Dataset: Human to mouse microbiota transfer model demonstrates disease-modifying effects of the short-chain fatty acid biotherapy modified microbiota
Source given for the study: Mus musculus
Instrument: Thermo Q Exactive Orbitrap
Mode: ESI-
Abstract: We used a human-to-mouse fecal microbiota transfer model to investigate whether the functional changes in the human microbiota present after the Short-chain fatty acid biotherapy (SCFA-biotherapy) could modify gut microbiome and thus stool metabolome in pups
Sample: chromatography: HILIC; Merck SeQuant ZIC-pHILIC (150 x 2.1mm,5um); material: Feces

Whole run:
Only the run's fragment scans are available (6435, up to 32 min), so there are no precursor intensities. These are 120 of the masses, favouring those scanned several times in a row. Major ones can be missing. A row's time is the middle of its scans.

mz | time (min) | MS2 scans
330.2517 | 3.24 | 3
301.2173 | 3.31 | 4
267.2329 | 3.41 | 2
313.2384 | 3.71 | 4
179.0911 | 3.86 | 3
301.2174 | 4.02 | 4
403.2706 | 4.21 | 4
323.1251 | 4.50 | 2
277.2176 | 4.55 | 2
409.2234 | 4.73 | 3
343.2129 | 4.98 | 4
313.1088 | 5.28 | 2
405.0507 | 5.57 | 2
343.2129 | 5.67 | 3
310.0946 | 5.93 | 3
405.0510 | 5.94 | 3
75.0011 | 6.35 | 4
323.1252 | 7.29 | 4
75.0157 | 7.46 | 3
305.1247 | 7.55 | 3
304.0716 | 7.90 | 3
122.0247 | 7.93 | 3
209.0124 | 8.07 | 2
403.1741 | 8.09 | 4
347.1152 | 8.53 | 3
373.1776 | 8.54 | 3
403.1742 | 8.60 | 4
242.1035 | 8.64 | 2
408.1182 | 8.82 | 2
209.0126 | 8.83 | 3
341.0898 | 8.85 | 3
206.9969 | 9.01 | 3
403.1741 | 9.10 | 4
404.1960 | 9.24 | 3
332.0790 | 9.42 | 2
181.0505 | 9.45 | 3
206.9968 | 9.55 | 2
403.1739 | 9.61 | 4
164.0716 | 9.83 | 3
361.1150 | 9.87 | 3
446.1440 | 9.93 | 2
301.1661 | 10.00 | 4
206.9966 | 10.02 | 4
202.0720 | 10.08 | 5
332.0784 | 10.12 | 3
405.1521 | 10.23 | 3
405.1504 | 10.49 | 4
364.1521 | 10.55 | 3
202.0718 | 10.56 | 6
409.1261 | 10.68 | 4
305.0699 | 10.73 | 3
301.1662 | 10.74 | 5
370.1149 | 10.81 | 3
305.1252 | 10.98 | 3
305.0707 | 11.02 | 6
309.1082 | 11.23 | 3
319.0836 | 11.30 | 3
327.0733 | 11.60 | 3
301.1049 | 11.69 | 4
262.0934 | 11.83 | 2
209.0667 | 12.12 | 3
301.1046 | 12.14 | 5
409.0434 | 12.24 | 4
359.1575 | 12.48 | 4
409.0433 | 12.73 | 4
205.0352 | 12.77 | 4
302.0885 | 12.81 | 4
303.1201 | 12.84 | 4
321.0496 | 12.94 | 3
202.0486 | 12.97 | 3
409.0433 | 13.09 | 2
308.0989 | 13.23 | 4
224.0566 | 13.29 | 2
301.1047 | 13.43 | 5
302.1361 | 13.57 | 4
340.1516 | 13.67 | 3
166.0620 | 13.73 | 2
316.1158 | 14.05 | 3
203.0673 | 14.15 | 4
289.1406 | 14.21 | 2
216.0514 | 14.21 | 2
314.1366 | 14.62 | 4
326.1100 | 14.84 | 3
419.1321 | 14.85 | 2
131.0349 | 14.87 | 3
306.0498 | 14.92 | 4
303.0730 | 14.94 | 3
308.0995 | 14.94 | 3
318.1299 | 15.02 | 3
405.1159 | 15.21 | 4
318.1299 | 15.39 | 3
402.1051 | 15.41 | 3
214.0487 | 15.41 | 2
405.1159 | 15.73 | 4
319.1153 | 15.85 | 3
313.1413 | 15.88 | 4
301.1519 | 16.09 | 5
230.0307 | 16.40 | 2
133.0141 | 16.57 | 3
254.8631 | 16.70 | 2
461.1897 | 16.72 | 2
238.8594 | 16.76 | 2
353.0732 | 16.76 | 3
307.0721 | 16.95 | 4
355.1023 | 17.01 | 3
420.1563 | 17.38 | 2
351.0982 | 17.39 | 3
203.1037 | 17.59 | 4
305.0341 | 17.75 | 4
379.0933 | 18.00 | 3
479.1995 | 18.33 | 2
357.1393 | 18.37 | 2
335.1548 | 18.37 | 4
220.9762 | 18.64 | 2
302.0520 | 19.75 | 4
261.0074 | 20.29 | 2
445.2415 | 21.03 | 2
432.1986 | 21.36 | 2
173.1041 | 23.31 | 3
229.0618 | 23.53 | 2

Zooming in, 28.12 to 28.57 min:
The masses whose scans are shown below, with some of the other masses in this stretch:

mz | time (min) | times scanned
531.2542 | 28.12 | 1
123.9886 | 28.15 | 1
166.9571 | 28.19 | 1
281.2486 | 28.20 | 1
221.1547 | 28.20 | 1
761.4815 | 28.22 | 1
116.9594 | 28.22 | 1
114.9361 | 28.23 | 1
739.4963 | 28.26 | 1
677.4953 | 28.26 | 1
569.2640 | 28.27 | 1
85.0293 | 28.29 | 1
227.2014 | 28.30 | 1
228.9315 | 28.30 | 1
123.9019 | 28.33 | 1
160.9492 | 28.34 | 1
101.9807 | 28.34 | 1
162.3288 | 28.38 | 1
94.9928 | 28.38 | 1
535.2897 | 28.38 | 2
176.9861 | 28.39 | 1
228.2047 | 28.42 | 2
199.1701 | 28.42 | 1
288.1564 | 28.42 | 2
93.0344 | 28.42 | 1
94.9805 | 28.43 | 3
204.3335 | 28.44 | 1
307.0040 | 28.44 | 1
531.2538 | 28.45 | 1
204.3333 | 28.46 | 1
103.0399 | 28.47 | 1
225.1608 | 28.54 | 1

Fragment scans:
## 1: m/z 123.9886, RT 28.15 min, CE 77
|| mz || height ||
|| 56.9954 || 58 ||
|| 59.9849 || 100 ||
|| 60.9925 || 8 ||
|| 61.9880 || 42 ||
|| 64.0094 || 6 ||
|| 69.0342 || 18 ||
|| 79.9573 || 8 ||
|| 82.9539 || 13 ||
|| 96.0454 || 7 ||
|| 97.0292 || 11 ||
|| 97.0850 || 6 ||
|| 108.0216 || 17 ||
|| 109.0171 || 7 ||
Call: Not annotated. The spectrum may be mixed.

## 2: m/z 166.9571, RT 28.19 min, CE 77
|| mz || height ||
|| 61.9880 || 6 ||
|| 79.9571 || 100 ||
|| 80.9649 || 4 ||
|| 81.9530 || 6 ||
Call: Reads as inorganic or metal-containing ion.

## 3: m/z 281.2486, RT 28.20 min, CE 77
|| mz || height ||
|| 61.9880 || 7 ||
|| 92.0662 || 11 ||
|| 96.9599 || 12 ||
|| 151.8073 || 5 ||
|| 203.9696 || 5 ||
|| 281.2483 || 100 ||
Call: Composition C18H33O2-; not identified further.

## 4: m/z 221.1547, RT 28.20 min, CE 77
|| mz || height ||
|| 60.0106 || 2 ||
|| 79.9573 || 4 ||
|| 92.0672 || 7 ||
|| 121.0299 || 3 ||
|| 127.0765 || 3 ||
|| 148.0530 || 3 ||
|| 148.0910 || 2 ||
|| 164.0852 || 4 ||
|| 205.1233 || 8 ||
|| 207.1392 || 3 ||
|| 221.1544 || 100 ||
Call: C14H21O2-; most likely C14H22O2 as [M-H]-. No structure assigned.

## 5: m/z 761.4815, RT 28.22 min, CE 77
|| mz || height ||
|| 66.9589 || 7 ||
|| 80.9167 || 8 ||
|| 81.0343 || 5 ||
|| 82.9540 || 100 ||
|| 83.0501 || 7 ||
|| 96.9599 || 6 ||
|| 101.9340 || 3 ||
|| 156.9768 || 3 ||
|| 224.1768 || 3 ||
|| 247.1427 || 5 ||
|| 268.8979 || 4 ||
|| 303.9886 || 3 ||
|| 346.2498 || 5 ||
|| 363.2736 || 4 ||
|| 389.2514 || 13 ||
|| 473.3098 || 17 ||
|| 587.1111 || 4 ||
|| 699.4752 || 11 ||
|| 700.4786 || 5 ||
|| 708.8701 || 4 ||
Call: By mass alone: 83.0501 C5H7O-, 81.0343 C5H5O-.

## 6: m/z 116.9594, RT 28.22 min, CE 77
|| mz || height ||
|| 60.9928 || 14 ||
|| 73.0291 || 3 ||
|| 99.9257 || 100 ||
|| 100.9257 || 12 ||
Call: Reads as inorganic or metal-containing ion. The spectrum may be mixed.

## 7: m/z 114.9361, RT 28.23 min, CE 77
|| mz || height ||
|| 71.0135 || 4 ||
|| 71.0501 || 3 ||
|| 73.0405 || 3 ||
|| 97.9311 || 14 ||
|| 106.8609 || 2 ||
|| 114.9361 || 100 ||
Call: Unassigned.

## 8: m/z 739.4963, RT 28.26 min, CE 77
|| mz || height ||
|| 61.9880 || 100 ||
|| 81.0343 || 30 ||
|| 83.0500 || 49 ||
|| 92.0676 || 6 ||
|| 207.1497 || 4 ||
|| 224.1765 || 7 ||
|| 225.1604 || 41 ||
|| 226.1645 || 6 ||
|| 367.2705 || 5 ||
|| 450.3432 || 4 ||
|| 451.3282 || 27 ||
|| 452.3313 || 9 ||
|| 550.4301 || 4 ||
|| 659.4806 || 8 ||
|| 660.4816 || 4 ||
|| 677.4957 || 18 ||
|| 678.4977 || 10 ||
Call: By mass alone: 83.0500 C5H7O-, 81.0343 C5H5O-.

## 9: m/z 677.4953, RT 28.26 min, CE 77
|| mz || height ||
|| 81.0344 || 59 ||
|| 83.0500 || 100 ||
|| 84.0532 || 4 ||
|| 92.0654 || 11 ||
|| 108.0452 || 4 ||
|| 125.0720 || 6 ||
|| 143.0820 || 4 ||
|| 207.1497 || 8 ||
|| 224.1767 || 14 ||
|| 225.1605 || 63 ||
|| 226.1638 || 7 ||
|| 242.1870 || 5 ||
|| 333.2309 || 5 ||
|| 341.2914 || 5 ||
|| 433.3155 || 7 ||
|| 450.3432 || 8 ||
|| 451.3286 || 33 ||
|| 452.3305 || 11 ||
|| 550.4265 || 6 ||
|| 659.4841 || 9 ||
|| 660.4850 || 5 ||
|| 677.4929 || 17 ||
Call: Tentative composition C36H65N6O6-.
Annotated peaks: 81.0344 C5H5O-; 83.0500 C5H7O-; 108.0452 C6H6NO-; 125.0720 C6H9N2O-; 207.1497 C12H19N2O-; 224.1767 C12H22N3O-; 225.1605 C12H21N2O2-; 242.1870 C12H24N3O2-; 341.2914 C18H37N4O2-; 450.3432 C24H44N5O3-; 451.3286 C24H43N4O4-; 659.4841 C36H63N6O5- (H2O lost); 677.4929 precursor

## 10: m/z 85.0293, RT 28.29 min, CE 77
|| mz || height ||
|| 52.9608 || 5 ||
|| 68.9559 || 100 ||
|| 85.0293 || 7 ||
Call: C4H5O2-; most likely C4H6O2 as [M-H]-. No structure assigned. The spectrum may be mixed.

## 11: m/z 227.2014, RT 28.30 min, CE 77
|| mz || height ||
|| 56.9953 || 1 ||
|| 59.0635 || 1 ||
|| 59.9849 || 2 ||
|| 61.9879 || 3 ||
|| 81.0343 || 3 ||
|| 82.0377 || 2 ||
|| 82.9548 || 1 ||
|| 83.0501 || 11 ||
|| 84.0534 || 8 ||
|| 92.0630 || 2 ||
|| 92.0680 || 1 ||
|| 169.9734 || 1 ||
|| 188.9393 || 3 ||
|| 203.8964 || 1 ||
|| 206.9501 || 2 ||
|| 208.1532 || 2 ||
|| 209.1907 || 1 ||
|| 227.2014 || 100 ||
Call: Composition C14H27O2-; not identified further.

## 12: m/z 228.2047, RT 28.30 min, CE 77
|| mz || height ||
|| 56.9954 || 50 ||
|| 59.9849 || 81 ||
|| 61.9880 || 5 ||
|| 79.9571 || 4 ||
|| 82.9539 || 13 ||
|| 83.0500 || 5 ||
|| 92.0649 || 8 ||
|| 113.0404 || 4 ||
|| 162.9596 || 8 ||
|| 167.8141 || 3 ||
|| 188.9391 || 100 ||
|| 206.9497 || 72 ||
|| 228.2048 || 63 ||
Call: Composition C14H27O2-; not identified further. The selected precursor is its M+1 isotope peak. The spectrum may be mixed.

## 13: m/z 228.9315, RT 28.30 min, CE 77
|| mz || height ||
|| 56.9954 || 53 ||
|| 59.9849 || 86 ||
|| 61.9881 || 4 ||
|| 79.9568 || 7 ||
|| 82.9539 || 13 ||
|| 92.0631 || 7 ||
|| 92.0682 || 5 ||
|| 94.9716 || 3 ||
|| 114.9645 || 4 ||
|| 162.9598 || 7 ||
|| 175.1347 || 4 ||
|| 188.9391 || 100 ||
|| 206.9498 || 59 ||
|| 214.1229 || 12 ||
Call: Reads as inorganic or metal-containing ion. The spectrum may be mixed.

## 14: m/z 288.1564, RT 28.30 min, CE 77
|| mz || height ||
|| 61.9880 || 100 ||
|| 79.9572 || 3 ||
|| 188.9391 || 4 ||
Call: Ranked ion formulas (unconfirmed): C12H22N3O5- 0.58.

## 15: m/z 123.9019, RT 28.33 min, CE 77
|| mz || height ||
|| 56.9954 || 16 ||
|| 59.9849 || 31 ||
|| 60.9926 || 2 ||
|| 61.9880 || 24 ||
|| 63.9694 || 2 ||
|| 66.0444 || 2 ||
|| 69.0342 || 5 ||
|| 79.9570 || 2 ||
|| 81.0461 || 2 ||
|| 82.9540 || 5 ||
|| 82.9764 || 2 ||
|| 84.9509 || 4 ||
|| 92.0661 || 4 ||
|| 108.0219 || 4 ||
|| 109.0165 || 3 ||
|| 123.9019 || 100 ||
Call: Unassigned. The spectrum may be mixed.

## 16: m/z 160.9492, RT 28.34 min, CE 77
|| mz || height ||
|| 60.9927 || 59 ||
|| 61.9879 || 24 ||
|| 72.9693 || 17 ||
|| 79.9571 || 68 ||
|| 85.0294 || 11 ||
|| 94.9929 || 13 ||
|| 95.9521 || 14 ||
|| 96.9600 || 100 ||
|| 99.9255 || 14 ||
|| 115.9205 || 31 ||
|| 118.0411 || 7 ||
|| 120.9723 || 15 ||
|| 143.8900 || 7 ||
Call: Reads as inorganic or metal-containing ion.

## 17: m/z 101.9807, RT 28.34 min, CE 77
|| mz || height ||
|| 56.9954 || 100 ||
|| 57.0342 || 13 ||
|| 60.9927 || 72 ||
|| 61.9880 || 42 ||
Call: Likely salt cluster ion: HNO4Na-.

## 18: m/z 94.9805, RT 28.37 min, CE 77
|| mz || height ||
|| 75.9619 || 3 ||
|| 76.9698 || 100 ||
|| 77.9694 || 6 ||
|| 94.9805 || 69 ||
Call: Reads as inorganic or metal-containing ion. This scan alone may not settle the call.

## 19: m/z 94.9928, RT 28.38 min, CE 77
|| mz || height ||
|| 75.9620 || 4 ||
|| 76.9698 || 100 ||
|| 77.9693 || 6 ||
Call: Reads as inorganic or metal-containing ion. The spectrum may be mixed.

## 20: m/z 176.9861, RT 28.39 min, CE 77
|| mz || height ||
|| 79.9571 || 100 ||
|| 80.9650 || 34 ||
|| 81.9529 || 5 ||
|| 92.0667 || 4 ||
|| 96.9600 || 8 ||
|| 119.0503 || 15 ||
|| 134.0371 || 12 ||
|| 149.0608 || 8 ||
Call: C5H5O5S-; most likely C5H6O5S as [M-H]-. No structure assigned.
Annotated peaks: 80.9650 HO3S- (C5H4O2 lost); 96.9600 HO4S- (C5H4O lost)

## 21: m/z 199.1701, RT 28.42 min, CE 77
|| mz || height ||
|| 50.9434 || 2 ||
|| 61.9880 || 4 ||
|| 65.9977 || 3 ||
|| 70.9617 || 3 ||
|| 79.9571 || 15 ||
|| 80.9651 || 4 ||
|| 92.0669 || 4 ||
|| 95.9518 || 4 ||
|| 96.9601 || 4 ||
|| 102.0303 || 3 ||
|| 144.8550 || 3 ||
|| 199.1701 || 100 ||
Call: Tentative composition C12H23O2-.

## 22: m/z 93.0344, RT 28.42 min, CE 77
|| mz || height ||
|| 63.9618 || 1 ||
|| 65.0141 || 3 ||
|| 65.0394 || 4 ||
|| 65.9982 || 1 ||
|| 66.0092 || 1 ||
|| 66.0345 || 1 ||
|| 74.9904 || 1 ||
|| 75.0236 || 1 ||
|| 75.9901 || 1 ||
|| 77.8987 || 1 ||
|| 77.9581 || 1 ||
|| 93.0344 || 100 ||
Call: Composition C6H5O-; not identified further.

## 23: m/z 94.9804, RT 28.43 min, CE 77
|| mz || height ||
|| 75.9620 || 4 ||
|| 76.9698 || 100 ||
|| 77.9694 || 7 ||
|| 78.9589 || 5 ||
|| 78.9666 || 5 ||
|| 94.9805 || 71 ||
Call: Reads as inorganic or metal-containing ion.

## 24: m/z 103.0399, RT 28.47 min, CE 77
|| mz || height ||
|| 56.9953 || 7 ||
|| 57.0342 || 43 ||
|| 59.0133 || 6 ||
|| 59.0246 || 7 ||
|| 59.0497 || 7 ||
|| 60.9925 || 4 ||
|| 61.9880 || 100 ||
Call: Composition C4H7O3-; not identified further. Some main peaks are unassigned, so the spectrum may be mixed.

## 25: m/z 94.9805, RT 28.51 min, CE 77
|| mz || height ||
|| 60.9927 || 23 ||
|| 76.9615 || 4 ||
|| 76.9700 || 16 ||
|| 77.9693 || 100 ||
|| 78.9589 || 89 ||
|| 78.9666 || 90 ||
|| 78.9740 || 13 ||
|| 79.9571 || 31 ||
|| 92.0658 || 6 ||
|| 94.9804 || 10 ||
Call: Reads as inorganic or metal-containing ion.

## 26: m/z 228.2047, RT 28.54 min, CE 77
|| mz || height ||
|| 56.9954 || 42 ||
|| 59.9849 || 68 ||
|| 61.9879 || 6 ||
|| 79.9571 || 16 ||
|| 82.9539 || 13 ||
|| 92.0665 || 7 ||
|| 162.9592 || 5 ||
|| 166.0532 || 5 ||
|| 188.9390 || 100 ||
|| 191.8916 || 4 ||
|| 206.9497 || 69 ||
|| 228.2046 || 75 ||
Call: Composition C14H27O2-; not identified further. The selected precursor is its M+1 isotope peak.

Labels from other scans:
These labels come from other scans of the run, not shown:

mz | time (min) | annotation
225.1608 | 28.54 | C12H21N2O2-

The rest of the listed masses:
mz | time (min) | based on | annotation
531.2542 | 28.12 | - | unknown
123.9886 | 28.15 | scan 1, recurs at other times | unknown (perhaps background, or a peak's tail)
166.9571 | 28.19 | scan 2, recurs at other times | probably an inorganic or metal-containing ion (perhaps background, or a peak's tail)
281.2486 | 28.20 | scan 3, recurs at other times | probably C18H33O2- (perhaps background, or a peak's tail)
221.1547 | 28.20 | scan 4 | probably C14H22O2 [M-H]-
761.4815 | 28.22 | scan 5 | unknown
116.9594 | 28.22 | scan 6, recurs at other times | probably an inorganic or metal-containing ion (perhaps background, or a peak's tail)
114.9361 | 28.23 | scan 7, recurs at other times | unknown (perhaps background, or a peak's tail)
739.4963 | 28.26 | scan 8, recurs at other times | unknown (perhaps background, or a peak's tail)
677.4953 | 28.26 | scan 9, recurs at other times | tentatively C36H65N6O6- (perhaps background, or a peak's tail)
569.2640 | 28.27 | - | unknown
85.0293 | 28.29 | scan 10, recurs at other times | probably C4H6O2 [M-H]- (the spectrum may be mixed) (perhaps background, or a peak's tail)
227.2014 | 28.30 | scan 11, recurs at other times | probably C14H27O2- (perhaps background, or a peak's tail)
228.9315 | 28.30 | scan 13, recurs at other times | probably an inorganic or metal-containing ion (perhaps background, or a peak's tail)
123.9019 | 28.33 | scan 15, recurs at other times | unknown (perhaps background, or a peak's tail)
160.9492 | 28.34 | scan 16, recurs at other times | probably an inorganic or metal-containing ion (perhaps background, or a peak's tail)
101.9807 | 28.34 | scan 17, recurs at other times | probably a salt cluster ion (perhaps background, or a peak's tail)
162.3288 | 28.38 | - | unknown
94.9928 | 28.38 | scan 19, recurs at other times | probably an inorganic or metal-containing ion (perhaps background, or a peak's tail)
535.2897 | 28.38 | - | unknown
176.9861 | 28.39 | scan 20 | probably C5H6O5S [M-H]-
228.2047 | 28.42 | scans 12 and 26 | perhaps an isotope peak of C14H27O2-
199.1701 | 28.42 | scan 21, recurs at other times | tentatively C12H23O2- (perhaps background, or a peak's tail)
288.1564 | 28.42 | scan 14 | unknown
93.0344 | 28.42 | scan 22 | probably C6H5O-
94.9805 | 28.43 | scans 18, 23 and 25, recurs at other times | probably an inorganic or metal-containing ion (perhaps background, or a peak's tail)
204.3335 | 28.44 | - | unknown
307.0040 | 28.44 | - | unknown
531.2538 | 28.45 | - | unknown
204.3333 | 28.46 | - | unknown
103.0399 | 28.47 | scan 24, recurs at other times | probably C4H7O3- (the spectrum may be mixed) (perhaps background, or a peak's tail)